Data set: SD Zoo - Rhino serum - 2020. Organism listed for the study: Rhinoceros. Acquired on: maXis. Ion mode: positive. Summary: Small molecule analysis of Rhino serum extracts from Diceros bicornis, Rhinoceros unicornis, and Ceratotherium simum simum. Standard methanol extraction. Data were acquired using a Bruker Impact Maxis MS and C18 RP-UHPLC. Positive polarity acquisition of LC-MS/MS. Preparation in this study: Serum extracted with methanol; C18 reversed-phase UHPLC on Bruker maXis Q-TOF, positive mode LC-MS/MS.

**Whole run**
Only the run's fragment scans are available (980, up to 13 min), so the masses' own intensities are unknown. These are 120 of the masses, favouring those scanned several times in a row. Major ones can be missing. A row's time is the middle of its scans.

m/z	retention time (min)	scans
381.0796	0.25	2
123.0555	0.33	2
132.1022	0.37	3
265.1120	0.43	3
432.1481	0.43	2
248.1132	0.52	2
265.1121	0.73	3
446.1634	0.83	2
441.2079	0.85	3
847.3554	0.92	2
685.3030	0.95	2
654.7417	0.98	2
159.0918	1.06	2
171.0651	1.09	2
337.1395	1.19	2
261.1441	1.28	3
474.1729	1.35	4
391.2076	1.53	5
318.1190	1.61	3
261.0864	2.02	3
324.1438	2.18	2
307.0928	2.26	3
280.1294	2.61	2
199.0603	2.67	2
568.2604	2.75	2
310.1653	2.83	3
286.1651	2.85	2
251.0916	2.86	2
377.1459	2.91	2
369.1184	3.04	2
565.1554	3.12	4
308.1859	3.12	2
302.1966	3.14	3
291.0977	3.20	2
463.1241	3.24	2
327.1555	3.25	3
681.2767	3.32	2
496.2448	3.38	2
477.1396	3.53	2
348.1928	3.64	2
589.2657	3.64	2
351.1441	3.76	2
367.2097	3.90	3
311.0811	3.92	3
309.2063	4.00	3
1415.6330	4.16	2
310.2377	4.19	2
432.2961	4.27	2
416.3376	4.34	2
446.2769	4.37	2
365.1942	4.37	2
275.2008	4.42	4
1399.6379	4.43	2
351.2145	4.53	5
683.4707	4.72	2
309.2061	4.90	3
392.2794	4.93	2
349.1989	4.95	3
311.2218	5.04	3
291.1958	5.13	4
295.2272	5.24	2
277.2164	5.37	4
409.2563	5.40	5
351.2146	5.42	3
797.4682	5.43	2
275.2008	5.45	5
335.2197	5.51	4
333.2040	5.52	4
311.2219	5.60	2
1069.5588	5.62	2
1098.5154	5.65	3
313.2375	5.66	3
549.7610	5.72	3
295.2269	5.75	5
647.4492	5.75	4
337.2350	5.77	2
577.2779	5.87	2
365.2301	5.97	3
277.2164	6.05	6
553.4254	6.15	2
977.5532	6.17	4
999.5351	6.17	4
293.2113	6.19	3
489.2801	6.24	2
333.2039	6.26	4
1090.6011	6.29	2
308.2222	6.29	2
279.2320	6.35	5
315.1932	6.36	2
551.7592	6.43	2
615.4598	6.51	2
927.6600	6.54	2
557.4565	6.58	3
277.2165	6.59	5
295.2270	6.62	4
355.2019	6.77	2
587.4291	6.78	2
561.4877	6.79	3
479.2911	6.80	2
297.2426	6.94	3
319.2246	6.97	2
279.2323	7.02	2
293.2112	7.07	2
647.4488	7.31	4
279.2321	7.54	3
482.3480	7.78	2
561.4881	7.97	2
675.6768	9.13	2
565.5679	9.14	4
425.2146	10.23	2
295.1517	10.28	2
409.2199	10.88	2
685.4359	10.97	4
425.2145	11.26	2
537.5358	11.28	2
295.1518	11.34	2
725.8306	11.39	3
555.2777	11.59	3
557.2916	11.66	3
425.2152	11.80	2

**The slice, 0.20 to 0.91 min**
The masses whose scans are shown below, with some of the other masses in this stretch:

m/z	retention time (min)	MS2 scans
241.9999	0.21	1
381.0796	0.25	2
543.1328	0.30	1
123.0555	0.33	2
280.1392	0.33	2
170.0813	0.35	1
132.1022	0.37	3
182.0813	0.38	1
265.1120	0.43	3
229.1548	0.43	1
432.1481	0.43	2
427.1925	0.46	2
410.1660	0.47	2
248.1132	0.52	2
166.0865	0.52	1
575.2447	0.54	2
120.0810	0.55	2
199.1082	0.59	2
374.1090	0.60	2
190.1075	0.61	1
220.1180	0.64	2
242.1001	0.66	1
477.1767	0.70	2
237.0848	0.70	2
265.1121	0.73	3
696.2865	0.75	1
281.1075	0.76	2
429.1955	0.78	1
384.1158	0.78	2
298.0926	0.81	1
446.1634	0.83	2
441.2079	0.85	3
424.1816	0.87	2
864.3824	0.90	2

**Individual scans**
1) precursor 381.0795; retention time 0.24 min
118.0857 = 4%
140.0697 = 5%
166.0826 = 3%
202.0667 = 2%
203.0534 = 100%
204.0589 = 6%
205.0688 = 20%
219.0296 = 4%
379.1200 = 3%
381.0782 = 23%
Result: The ion is C15H18NaO10+. May be an in-source fragment.
Peak formulas, by exact mass: 381.0782 = C15H18NaO10+ (precursor); 203.0534 = C6H12NaO6+

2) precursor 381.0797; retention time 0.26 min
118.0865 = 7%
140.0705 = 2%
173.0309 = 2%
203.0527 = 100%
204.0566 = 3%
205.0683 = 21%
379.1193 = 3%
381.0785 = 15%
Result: Best ion formula, uncertain: C15H18NaO10+. May be an in-source fragment.
Peak formulas, by exact mass: 381.0785 = C15H18NaO10+ (precursor); 203.0527 = C6H12NaO6+

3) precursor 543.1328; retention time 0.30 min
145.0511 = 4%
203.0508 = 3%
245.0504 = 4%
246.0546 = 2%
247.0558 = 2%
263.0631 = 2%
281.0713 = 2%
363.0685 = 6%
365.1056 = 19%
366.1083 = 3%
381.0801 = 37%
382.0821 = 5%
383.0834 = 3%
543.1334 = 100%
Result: Likely formula C21H28O15 ([M+Na]+, ion C21H28NaO15+).
Peak formulas, by exact mass: 543.1334 = C21H28NaO15+ (precursor); 381.0801 = C15H18NaO10+; 365.1056 = C12H22NaO11+; 245.0504 = C6H13O10+

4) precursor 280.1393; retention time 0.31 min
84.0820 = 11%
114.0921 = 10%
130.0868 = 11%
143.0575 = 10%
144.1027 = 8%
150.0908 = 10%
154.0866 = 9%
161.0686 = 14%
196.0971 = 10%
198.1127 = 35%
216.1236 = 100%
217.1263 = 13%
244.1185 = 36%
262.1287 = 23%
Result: Level 3: related to the [M+H]+ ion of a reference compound, CC(C)(C)C(N)C(=O)OCC(=O)C(O)C(O)C(O)CO, with -CH2 (-14.0157 Da). (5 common, 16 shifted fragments) That gives C11H21NO7 ([M+H]+). The link is tentative.
Peak formulas, by exact mass: 262.1287 = C11H20NO6+ loss of H2O; 244.1185 = C11H18NO5+ loss of 2 H2O; 216.1236 = C10H18NO4+ loss of CH2O2 + H2O; 198.1127 = C10H16NO3+; 196.0971 = C10H14NO3+; 154.0866 = C8H12NO2+; 144.1027 = C7H14NO2+; 130.0868 = C6H12NO2+; 114.0921 = C6H12NO+; 84.0820 = C5H10N+

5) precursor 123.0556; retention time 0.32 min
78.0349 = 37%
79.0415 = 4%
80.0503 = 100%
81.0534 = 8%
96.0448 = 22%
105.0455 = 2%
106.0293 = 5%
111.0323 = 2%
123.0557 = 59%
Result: C6H6N2O, seen as [M+H]+; assigned to Nicotinamide, NC(=O)c1cccnc1. Likely class: Pyridines and derivatives.
Peak formulas, by exact mass: 123.0557 = C6H7N2O+ (precursor); 106.0293 = C6H4NO+ loss of NH3; 96.0448 = C5H6NO+ loss of HCN; 80.0503 = C5H6N+ loss of HNCO; 78.0349 = C5H4N+ loss of CH3NO
Structure candidates for C6H6N2O [M+H]+, most likely first: Nicotinamide, NC(=O)c1cccnc1 (0.91); none of these (0.09)

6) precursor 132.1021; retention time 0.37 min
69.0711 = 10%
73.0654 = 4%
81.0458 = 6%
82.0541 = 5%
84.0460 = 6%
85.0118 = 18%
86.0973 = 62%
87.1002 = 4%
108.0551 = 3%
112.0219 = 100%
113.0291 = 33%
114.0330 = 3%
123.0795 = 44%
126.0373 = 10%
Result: Likely formula C6H13NO2 ([M+H]+, ion C6H14NO2+). Some main peaks are unassigned, so the spectrum may be mixed.

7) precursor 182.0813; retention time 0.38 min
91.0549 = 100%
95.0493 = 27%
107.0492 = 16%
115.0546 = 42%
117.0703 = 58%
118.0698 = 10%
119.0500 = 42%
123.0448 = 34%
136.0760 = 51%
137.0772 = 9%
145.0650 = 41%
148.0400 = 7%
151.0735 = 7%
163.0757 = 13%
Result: [M+H]+ of C9H11NO3; a weak lead is Tyrosine, NC(Cc1ccc(O)cc1)C(=O)O or something close to it.
Peak formulas, by exact mass: 148.0400 = C8H6NO2+; 136.0760 = C8H10NO+ loss of CH2O2; 123.0448 = C7H7O2+ loss of C2H5NO; 119.0500 = C8H7O+ loss of CH5NO2; 107.0492 = C7H7O+ loss of C2H5NO2; 95.0493 = C6H7O+ loss of C3H5NO2; 91.0549 = C7H7+ loss of C2H5NO3
Structure candidates for C9H11NO3 [M+H]+, most likely first: Tyrosine, NC(Cc1ccc(O)cc1)C(=O)O (0.49); none of these (0.51)

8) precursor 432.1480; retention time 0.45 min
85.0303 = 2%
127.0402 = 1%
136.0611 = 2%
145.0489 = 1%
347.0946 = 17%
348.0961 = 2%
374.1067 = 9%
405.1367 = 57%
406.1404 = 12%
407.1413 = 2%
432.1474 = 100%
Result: Likely formula C16H27NO11 ([M+Na]+, ion C16H27NNaO11+). Likely class: Organooxygen compounds.
Peak formulas, by exact mass: 432.1474 = C16H27NNaO11+ (precursor); 405.1367 = C15H26NaO11+ loss of HCN; 374.1067 = C13H21NNaO10+ loss of C3H6O
Structure candidates for C16H27NO11 [M+Na]+, most likely first: Linustatin, CC(C)(C#N)OC1OC(COC2OC(CO)C(O)C(O)C2O)C(O)C(O)C1O (0.20); none of these (0.80)

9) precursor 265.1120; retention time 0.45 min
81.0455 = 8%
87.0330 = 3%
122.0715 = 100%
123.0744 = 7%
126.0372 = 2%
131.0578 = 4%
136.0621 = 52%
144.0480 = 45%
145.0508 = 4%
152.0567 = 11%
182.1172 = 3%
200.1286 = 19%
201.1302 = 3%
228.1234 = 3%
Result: The ion is C12H17N4OS+. Likely class: Diazines.
Peak formulas, by exact mass: 144.0480 = C6H10NOS+; 122.0715 = C6H8N3+; 81.0455 = C4H5N2+

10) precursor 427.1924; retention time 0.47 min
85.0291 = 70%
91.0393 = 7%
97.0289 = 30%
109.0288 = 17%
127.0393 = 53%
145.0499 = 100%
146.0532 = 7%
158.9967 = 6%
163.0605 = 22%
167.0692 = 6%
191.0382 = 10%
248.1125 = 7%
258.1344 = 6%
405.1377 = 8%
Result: Appears at about the same time as scan 8, and the two masses fit one molecule, C16H27NO11, as [M+Na]+ there and [M+NH4]+ here. [M+NH4]+ of C16H27NO11; a weak lead is Linustatin, CC(C)(C#N)OC1OC(COC2OC(CO)C(O)C(O)C2O)C(O)C(O)C1O or something close to it. Likely class: Organooxygen compounds.
Peak formulas, by exact mass: 258.1344 = C12H20NO5+; 163.0605 = C6H11O5+; 145.0499 = C6H9O4+; 127.0393 = C6H7O3+; 109.0288 = C6H5O2+; 97.0289 = C5H5O2+; 91.0393 = C3H7O3+; 85.0291 = C4H5O2+
Structure candidates for C16H27NO11 [M+NH4]+, most likely first: Linustatin, CC(C)(C#N)OC1OC(COC2OC(CO)C(O)C(O)C2O)C(O)C(O)C1O (0.41); CC(C)(C#N)OC1OC(CO)C(OC2OC(CO)C(O)C(O)C2O)C(O)C1O (in silico) (0.03); none of these (0.56)

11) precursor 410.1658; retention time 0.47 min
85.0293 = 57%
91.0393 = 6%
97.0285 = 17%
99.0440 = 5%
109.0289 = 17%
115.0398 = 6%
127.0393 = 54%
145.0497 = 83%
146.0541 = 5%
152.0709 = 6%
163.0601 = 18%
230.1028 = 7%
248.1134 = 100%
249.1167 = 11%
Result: Comes out with scan 10, and the two masses fit one molecule, C16H27NO11, as [M+NH4]+ there and [M+H]+ here. That would make the ion C16H28NO11+.
Peak formulas, by exact mass: 248.1134 = C10H18NO6+; 230.1028 = C10H16NO5+; 163.0601 = C6H11O5+; 152.0709 = C8H10NO2+; 145.0497 = C6H9O4+; 127.0393 = C6H7O3+; 115.0398 = C5H7O3+; 109.0289 = C6H5O2+; 99.0440 = C5H7O2+; 97.0285 = C5H5O2+; 91.0393 = C3H7O3+; 85.0293 = C4H5O2+
Structure candidates for C16H27NO11 [M+H]+, most likely first: Linustatin, CC(C)(C#N)OC1OC(COC2OC(CO)C(O)C(O)C2O)C(O)C(O)C1O (0.27); none of these (0.73)

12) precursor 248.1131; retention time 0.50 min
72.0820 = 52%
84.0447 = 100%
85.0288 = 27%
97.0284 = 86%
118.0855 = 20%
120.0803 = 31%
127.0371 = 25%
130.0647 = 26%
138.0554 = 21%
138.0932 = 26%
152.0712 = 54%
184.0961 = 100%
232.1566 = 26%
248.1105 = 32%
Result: Best ion formula, uncertain: C10H18NO6+. The call may need more than this one scan.
Peak formulas, by exact mass: 152.0712 = C8H10NO2+; 138.0554 = C7H8NO2+; 130.0647 = C9H8N+; 120.0803 = C8H10N+; 97.0284 = C5H5O2+; 85.0288 = C4H5O2+; 84.0447 = C4H6NO+; 72.0820 = C4H10N+
Structure candidates for C10H17NO6 [M+H]+, most likely first: 2-[(3-hydroxy-3-methylbutanoyl)amino]pentanedioic acid, CC(C)(O)CC(=O)NC(CCC(=O)O)C(=O)O (0.10); none of these (0.90)

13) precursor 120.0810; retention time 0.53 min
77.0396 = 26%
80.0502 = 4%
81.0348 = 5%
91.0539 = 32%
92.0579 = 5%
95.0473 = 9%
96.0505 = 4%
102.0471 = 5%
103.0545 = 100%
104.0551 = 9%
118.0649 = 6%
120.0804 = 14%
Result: The ion is C8H10N+.
Peak formulas, by exact mass: 120.0804 = C8H10N+ (precursor); 103.0545 = C8H7+ loss of NH3; 91.0539 = C7H7+ loss of CH3N; 77.0396 = C6H5+ loss of C2H5N

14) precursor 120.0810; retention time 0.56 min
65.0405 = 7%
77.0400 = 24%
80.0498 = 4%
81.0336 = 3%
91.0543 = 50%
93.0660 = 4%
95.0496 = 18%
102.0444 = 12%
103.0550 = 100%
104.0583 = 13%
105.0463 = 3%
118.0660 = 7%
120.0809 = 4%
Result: The ion is C8H10N+.
Peak formulas, by exact mass: 120.0809 = C8H10N+ (precursor); 103.0550 = C8H7+ loss of NH3; 91.0543 = C7H7+ loss of CH3N; 80.0498 = C5H6N+ loss of C3H4

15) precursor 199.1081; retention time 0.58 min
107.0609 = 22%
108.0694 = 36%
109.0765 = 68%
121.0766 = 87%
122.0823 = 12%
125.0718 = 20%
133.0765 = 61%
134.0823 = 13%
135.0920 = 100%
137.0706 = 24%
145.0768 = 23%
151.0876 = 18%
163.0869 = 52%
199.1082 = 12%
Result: Likely formula C9H14N2O3 ([M+H]+, ion C9H15N2O3+). Likely class: Diazines.
Peak formulas, by exact mass: 163.0869 = C9H11N2O+ loss of 2 H2O; 151.0876 = C8H11N2O+ loss of CH4O2; 145.0768 = C9H9N2+ loss of 3 H2O; 137.0706 = C7H9N2O+ loss of C2H6O2; 135.0920 = C8H11N2+ loss of CH2O2 + H2O; 133.0765 = C8H9N2+; 125.0718 = C6H9N2O+ loss of C3H6O2; 121.0766 = C7H9N2+ loss of C2H6O3; 109.0765 = C6H9N2+ loss of C3H6O3; 108.0694 = C6H8N2+•; 107.0609 = C6H7N2+ loss of C3H8O3
Structure candidates for C9H14N2O3 [M+H]+, most likely first: 2-Methyl-3-(2',3',4'-trihydroxybutyl)pyrazine, Cc1nccnc1CC(O)C(O)CO (0.36); 4-(6-methylpyrazin-2-yl)butane-1,2,3-triol, Cc1cncc(CC(O)C(O)CO)n1 (0.17); none of these (0.47)

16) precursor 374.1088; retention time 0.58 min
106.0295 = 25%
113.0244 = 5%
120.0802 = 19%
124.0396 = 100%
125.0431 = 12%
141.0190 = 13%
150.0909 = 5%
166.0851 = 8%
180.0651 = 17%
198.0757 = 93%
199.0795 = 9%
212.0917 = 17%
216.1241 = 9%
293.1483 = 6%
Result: Likely formula C15H19NO10 ([M+H]+, ion C15H20NO10+). Likely class: Organooxygen compounds. A better scan would help confirm this.
Peak formulas, by exact mass: 212.0917 = C10H14NO4+; 180.0651 = C9H10NO3+; 150.0909 = C9H12NO+; 141.0190 = C6H5O4+; 124.0396 = C6H6NO2+; 120.0802 = C8H10N+; 113.0244 = C5H5O3+; 106.0295 = C6H4NO+
Structure candidates for C15H19NO10 [M+H]+, most likely first: O=C(OCC(O)COC1OC(C(=O)O)C(O)C(O)C1O)c1cccnc1 (in silico) (0.13); O=C(OCC(CO)OC1OC(C(=O)O)C(O)C(O)C1O)c1cccnc1 (in silico) (0.06); none of these (0.81)

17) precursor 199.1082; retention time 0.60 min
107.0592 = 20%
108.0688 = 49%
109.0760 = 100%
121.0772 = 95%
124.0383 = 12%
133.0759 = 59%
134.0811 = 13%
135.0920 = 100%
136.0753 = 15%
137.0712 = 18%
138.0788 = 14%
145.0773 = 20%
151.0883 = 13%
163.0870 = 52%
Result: Likely formula C9H14N2O3 ([M+H]+, ion C9H15N2O3+). Likely class: Diazines.
Peak formulas, by exact mass: 163.0870 = C9H11N2O+ loss of 2 H2O; 145.0773 = C9H9N2+ loss of 3 H2O; 138.0788 = C7H10N2O+•; 137.0712 = C7H9N2O+ loss of C2H6O2; 136.0753 = C8H10NO+ loss of CH5NO2; 135.0920 = C8H11N2+ loss of CH2O2 + H2O; 133.0759 = C8H9N2+; 121.0772 = C7H9N2+ loss of C2H6O3; 109.0760 = C6H9N2+ loss of C3H6O3; 108.0688 = C6H8N2+•
Structure candidates for C9H14N2O3 [M+H]+, most likely first: 2-Methyl-3-(2',3',4'-trihydroxybutyl)pyrazine, Cc1nccnc1CC(O)C(O)CO (0.36); 4-(6-methylpyrazin-2-yl)butane-1,2,3-triol, Cc1cncc(CC(O)C(O)CO)n1 (0.17); none of these (0.47)

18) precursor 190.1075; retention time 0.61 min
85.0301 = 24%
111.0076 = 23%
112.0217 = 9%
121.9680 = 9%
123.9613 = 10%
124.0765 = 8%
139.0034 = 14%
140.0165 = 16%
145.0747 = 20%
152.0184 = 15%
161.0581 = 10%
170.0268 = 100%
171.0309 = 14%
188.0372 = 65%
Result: Best ion formula, uncertain: C8H16NO4+. Some main peaks are unassigned, so the spectrum may be mixed.

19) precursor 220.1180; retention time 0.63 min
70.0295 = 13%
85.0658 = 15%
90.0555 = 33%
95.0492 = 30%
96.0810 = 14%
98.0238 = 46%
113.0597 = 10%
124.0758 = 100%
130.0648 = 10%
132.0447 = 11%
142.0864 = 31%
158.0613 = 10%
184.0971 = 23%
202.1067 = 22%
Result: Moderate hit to pantothenic acid, CC(C)(CO)C(O)C(=O)NCCC(=O)O; C9H17NO5 as [M+H]+. The formula is firmer than the structure. Belongs to Organooxygen compounds.
Peak formulas, by exact mass: 184.0971 = C9H14NO3+ loss of 2 H2O; 142.0864 = C7H12NO2+ loss of C2H6O3; 124.0758 = C7H10NO+; 113.0597 = C6H9O2+; 98.0238 = C4H4NO2+; 96.0810 = C6H10N+; 95.0492 = C6H7O+; 90.0555 = C3H8NO2+; 85.0658 = C5H9O+; 70.0295 = C3H4NO+

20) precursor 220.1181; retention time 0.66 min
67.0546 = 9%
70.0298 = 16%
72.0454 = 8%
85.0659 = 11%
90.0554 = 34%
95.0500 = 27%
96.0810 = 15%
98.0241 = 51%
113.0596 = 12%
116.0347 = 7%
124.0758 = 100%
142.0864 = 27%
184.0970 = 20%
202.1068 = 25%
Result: Tentative: pantothenic acid (C9H17NO5, [M+H]+), OC(C(=O)NCCC(=O)O)C(C)(C)CO, or a close isomer. (Organic oxygen compounds / Organooxygen compounds).
Peak formulas, by exact mass: 184.0970 = C9H14NO3+ loss of 2 H2O; 142.0864 = C7H12NO2+ loss of C2H6O3; 124.0758 = C7H10NO+; 116.0347 = C4H6NO3+; 113.0596 = C6H9O2+; 98.0241 = C4H4NO2+; 96.0810 = C6H10N+; 95.0500 = C6H7O+; 90.0554 = C3H8NO2+; 85.0659 = C5H9O+; 72.0454 = C3H6NO+; 70.0298 = C3H4NO+; 67.0546 = C5H7+

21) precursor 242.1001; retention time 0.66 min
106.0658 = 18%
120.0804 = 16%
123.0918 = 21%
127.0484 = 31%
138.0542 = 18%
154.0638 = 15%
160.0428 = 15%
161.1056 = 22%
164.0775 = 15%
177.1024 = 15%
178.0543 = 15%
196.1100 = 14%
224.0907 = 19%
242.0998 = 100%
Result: Elutes with scan 19, and the two masses fit one molecule, C9H17NO5, as [M+H]+ there and [M+Na]+ here. The ion is then C9H17NNaO5+.

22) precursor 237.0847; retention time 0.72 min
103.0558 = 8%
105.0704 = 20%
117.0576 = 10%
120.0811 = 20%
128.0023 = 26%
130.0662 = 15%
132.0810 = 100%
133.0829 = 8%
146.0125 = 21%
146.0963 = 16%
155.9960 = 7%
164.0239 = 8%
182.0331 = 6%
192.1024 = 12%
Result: Best ion formula, uncertain: C9H14N2NaO4+. Another ion of the same compound would help confirm this. Some main peaks are unassigned, so the spectrum may be mixed.

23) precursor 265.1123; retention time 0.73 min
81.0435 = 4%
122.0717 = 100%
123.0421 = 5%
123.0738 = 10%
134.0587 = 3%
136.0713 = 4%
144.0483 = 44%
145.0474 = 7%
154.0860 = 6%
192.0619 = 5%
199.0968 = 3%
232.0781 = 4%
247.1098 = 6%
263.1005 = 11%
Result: The ion is C12H17N4OS+. Likely class: Diazines.
Peak formulas, by exact mass: 144.0483 = C6H10NOS+; 122.0717 = C6H8N3+

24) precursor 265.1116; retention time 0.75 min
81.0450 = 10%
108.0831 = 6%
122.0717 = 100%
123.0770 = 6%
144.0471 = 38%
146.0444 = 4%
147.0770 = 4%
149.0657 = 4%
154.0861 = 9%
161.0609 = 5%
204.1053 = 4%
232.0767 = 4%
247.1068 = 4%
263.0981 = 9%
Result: The ion is C12H17N4OS+. Likely class: Diazines.
Peak formulas, by exact mass: 122.0717 = C6H8N3+; 81.0450 = C4H5N2+

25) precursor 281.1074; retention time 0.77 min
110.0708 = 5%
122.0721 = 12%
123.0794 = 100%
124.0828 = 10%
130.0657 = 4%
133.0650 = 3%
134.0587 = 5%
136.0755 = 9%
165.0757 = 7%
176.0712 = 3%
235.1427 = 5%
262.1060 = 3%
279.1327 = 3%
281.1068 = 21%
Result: Tentatively Cc1ncc(Cn2c(C)c(CCO)sc2=O)c(N)n1 (C12H16N4O2S, [M+H]+).
Peak formulas, by exact mass: 281.1068 = C12H17N4O2S+ (precursor); 136.0755 = C8H10NO+; 123.0794 = C6H9N3+•; 122.0721 = C6H8N3+; 110.0708 = C5H8N3+
Structure candidates for C12H16N4O2S [M+H]+, most likely first: Cc1ncc(Cn2c(C)c(CCO)sc2=O)c(N)n1 (0.60); none of these (0.40)

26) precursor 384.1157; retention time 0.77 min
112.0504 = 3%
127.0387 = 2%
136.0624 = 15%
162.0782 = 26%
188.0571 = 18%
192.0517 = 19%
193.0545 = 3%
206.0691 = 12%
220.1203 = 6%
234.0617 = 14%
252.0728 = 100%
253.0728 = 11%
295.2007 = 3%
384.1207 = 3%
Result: S-N6-succinyladenosine, C14H17N5O8, [M+H]+, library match (level 2). SMILES O=C(O)CC(Nc1ncnc2c1ncn2C1OC(CO)C(O)C1O)C(=O)O. (Nucleosides, nucleotides, and analogues > Purine nucleosides).
Peak formulas, by exact mass: 384.1207 = C14H18N5O8+ (precursor); 253.0728 = C13H9N4O2+; 234.0617 = C8H12NO7+; 206.0691 = C10H10N2O3+•; 188.0571 = C8H6N5O+; 162.0782 = C7H8N5+; 136.0624 = C5H6N5+ protonated adenine

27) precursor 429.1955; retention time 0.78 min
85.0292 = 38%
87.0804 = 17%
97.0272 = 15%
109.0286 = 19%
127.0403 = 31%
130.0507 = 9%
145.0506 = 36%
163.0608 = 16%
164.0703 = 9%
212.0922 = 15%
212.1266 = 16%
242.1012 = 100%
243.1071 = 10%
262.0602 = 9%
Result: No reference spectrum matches. Formula: undetermined. Fragments with one fitting formula: 163.0608 C6H11O5+, 130.0507 C5H8NO3+, 109.0286 C6H5O2+, 87.0804 C5H11O+, 85.0292 C4H5O2+.

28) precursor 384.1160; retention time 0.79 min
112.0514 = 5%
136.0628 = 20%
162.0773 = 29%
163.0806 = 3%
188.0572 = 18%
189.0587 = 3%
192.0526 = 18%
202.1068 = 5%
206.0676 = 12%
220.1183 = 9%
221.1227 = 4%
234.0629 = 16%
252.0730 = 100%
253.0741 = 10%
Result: Tentative: S-N6-succinyladenosine (C14H17N5O8, [M+H]+), O=C(O)CC(Nc1ncnc2c1ncn2C1OC(CO)C(O)C1O)C(=O)O, or a close isomer. Belongs to Nucleosides, nucleotides, and analogues > Purine nucleosides.
Peak formulas, by exact mass: 252.0730 = C9H10N5O4+; 234.0629 = C9H8N5O3+; 206.0676 = C8H8N5O2+; 192.0526 = C7H6N5O2+; 188.0572 = C8H6N5O+; 136.0628 = C5H6N5+

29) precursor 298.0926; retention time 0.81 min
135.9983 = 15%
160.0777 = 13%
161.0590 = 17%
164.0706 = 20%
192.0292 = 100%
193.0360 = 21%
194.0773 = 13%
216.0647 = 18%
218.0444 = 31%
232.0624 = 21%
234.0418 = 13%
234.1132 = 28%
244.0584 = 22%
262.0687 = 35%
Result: Best ion formula, uncertain: C13H16NO7+.

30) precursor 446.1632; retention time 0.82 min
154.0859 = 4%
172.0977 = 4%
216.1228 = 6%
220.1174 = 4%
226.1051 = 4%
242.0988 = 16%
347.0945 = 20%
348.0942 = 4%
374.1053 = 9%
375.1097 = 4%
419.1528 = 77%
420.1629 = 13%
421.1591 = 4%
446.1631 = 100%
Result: Likely formula C17H29NO11 ([M+Na]+, ion C17H29NNaO11+). Likely class: Organooxygen compounds.
Peak formulas, by exact mass: 446.1631 = C17H29NNaO11+ (precursor); 419.1528 = C16H28NaO11+ loss of HCN; 348.0942 = C13H18NO10+; 226.1051 = C9H17NNaO4+; 216.1228 = C10H18NO4+; 172.0977 = C8H14NO3+; 154.0859 = C8H12NO2+
Structure candidates for C17H29NO11 [M+Na]+, most likely first: Neolinustatin, CCC(C)(C#N)OC1OC(COC2OC(CO)C(O)C(O)C2O)C(O)C(O)C1O (0.36); CCC(C)(C#N)OC1OC(C(O)C2OC(CO)C(O)C(O)C2O)C(O)C(O)C1O (0.07); none of these (0.57)

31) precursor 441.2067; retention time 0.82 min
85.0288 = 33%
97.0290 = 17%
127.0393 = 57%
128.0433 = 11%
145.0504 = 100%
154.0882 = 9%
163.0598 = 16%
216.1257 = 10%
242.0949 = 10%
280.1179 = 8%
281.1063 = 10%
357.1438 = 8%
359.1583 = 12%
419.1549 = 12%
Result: Elutes with scan 30, and the two masses fit one molecule, C17H29NO11, as [M+Na]+ there and [M+NH4]+ here. So this ion is probably C17H33N2O11+.
Peak formulas, by exact mass: 359.1583 = C16H25NO8+•; 280.1179 = C14H18NO5+; 163.0598 = C6H11O5+; 145.0504 = C6H9O4+; 127.0393 = C6H7O3+; 97.0290 = C5H5O2+; 85.0288 = C4H5O2+
Structure candidates for C17H29NO11 [M+NH4]+, most likely first: Neolinustatin, CCC(C)(C#N)OC1OC(COC2OC(CO)C(O)C(O)C2O)C(O)C(O)C1O (0.14); none of these (0.86)

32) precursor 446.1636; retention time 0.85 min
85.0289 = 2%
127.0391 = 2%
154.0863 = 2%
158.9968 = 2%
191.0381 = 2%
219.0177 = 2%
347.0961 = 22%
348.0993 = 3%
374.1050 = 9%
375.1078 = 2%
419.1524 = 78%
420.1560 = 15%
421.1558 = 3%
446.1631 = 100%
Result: Likely formula C17H29NO11 ([M+Na]+, ion C17H29NNaO11+). Likely class: Organooxygen compounds.
Peak formulas, by exact mass: 446.1631 = C17H29NNaO11+ (precursor); 419.1524 = C16H28NaO11+ loss of HCN; 347.0961 = C12H20NaO10+ loss of C5H9NO
Structure candidates for C17H29NO11 [M+Na]+, most likely first: Neolinustatin, CCC(C)(C#N)OC1OC(COC2OC(CO)C(O)C(O)C2O)C(O)C(O)C1O (0.36); CCC(C)(C#N)OC1OC(C(O)C2OC(CO)C(O)C(O)C2O)C(O)C(O)C1O (0.07); none of these (0.57)

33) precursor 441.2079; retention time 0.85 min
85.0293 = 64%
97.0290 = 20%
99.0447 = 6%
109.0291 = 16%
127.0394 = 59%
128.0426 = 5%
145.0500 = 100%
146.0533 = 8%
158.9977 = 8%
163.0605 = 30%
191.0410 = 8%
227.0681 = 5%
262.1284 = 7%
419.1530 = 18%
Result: Elutes with scan 30, and the two masses fit one molecule, C17H29NO11, as [M+Na]+ there and [M+NH4]+ here. So this ion is probably C17H33N2O11+.
Peak formulas, by exact mass: 262.1284 = C11H20NO6+; 163.0605 = C6H11O5+; 145.0500 = C6H9O4+; 127.0394 = C6H7O3+; 109.0291 = C6H5O2+; 99.0447 = C5H7O2+; 97.0290 = C5H5O2+; 85.0293 = C4H5O2+
Structure candidates for C17H29NO11 [M+NH4]+, most likely first: Neolinustatin, CCC(C)(C#N)OC1OC(COC2OC(CO)C(O)C(O)C2O)C(O)C(O)C1O (0.15); none of these (0.85)

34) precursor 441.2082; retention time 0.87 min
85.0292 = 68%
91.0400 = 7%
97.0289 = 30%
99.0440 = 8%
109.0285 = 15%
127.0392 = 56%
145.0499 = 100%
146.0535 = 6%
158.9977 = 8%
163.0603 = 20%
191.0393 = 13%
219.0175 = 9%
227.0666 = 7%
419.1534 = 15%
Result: Elutes with scan 30, and together they fit one molecule, C17H29NO11, as [M+Na]+ there and [M+NH4]+ here. That would make the ion C17H33N2O11+.
Peak formulas, by exact mass: 227.0666 = C9H11N2O5+; 163.0603 = C6H11O5+; 145.0499 = C6H9O4+; 127.0392 = C6H7O3+; 109.0285 = C6H5O2+; 99.0440 = C5H7O2+; 97.0289 = C5H5O2+; 91.0400 = C3H7O3+; 85.0292 = C4H5O2+
Structure candidates for C17H29NO11 [M+NH4]+, most likely first: Neolinustatin, CCC(C)(C#N)OC1OC(COC2OC(CO)C(O)C(O)C2O)C(O)C(O)C1O (0.15); none of these (0.85)

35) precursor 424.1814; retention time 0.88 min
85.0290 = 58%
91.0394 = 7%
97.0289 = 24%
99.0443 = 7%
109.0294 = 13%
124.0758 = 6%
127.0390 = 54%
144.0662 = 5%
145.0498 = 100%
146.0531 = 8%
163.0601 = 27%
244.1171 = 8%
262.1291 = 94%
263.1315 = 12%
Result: Comes out with scan 30, and the two masses fit one molecule, C17H29NO11, as [M+Na]+ there and [M+H]+ here. That would make the ion C17H30NO11+.
Peak formulas, by exact mass: 262.1291 = C11H20NO6+; 163.0601 = C6H11O5+; 145.0498 = C6H9O4+; 144.0662 = C6H10NO3+; 127.0390 = C6H7O3+; 124.0758 = C7H10NO+; 109.0294 = C6H5O2+; 99.0443 = C5H7O2+; 97.0289 = C5H5O2+; 91.0394 = C3H7O3+; 85.0290 = C4H5O2+
Structure candidates for C17H29NO11 [M+H]+, most likely first: Neolinustatin, CCC(C)(C#N)OC1OC(COC2OC(CO)C(O)C(O)C2O)C(O)C(O)C1O (0.11); none of these (0.89)

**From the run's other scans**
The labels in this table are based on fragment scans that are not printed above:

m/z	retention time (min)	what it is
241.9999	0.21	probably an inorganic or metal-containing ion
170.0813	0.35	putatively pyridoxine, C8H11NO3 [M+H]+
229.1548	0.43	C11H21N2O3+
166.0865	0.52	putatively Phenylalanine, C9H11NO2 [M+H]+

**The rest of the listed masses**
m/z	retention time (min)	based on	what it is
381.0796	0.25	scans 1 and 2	probably C15H18NaO10+
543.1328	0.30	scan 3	probably C21H28O15 [M+Na]+
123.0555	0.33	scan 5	Nicotinamide, C6H6N2O [M+H]+
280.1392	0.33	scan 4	probably C11H21NO7 [M+H]+
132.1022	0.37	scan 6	probably C6H13NO2 [M+H]+ (the spectrum may be mixed)
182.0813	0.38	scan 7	tentatively Tyrosine or an isomer, C9H11NO3 [M+H]+
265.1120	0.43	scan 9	C12H17N4OS+
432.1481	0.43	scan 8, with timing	probably [M+Na]+ of the molecule that gives 427.1925 (tentatively Linustatin or an isomer)
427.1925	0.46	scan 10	tentatively Linustatin or an isomer, C16H27NO11 [M+NH4]+
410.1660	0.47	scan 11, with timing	probably [M+H]+ of the molecule that gives 427.1925 (tentatively Linustatin or an isomer)
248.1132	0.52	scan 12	tentatively C10H18NO6+
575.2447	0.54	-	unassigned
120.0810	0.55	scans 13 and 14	C8H10N+
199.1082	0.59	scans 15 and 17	probably C9H14N2O3 [M+H]+
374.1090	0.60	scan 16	probably C15H19NO10 [M+H]+
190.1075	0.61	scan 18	tentatively C8H16NO4+ (the spectrum may be mixed)
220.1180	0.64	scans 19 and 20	tentatively pantothenic acid or an isomer, C9H17NO5 [M+H]+
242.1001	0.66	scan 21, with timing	probably [M+Na]+ of the molecule that gives 220.1180 (tentatively pantothenic acid or an isomer)
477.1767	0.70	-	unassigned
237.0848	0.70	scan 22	tentatively C9H14N2NaO4+ (the spectrum may be mixed)
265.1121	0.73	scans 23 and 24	C12H17N4OS+
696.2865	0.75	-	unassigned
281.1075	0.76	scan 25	tentatively Cc1ncc(Cn2c(C)c(CCO)sc2=O)c(N)n1, C12H16N4O2S [M+H]+
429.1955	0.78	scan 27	unassigned
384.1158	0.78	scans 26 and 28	putatively S-N6-succinyladenosine, C14H17N5O8 [M+H]+
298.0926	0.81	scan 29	tentatively C13H16NO7+
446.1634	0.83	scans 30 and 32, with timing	probably [M+Na]+ of the molecule that gives 424.1816 (C17H29NO11)
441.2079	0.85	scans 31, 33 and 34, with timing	probably [M+NH4]+ of the molecule that gives 424.1816 (C17H29NO11)
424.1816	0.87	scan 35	probably C17H29NO11 [M+H]+
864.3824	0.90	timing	probably [2M+NH4]+ of the molecule that gives 424.1816 (C17H29NO11)

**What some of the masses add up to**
- At 0.46 min, 3 masses probably come from one molecule, tentatively Linustatin or an isomer (C16H27NO11): 427.1925 [M+NH4]+, 410.1660 [M+H]+ and 432.1481 [M+Na]+.
- At 0.64 min, 2 masses probably come from one molecule, tentatively pantothenic acid or an isomer (C9H17NO5): 220.1180 [M+H]+ and 242.1001 [M+Na]+.
- At 0.87 min, 4 masses probably come from one molecule, C17H29NO11: 424.1816 [M+H]+, 446.1634 [M+Na]+, 441.2079 [M+NH4]+ and 864.3824 [2M+NH4]+.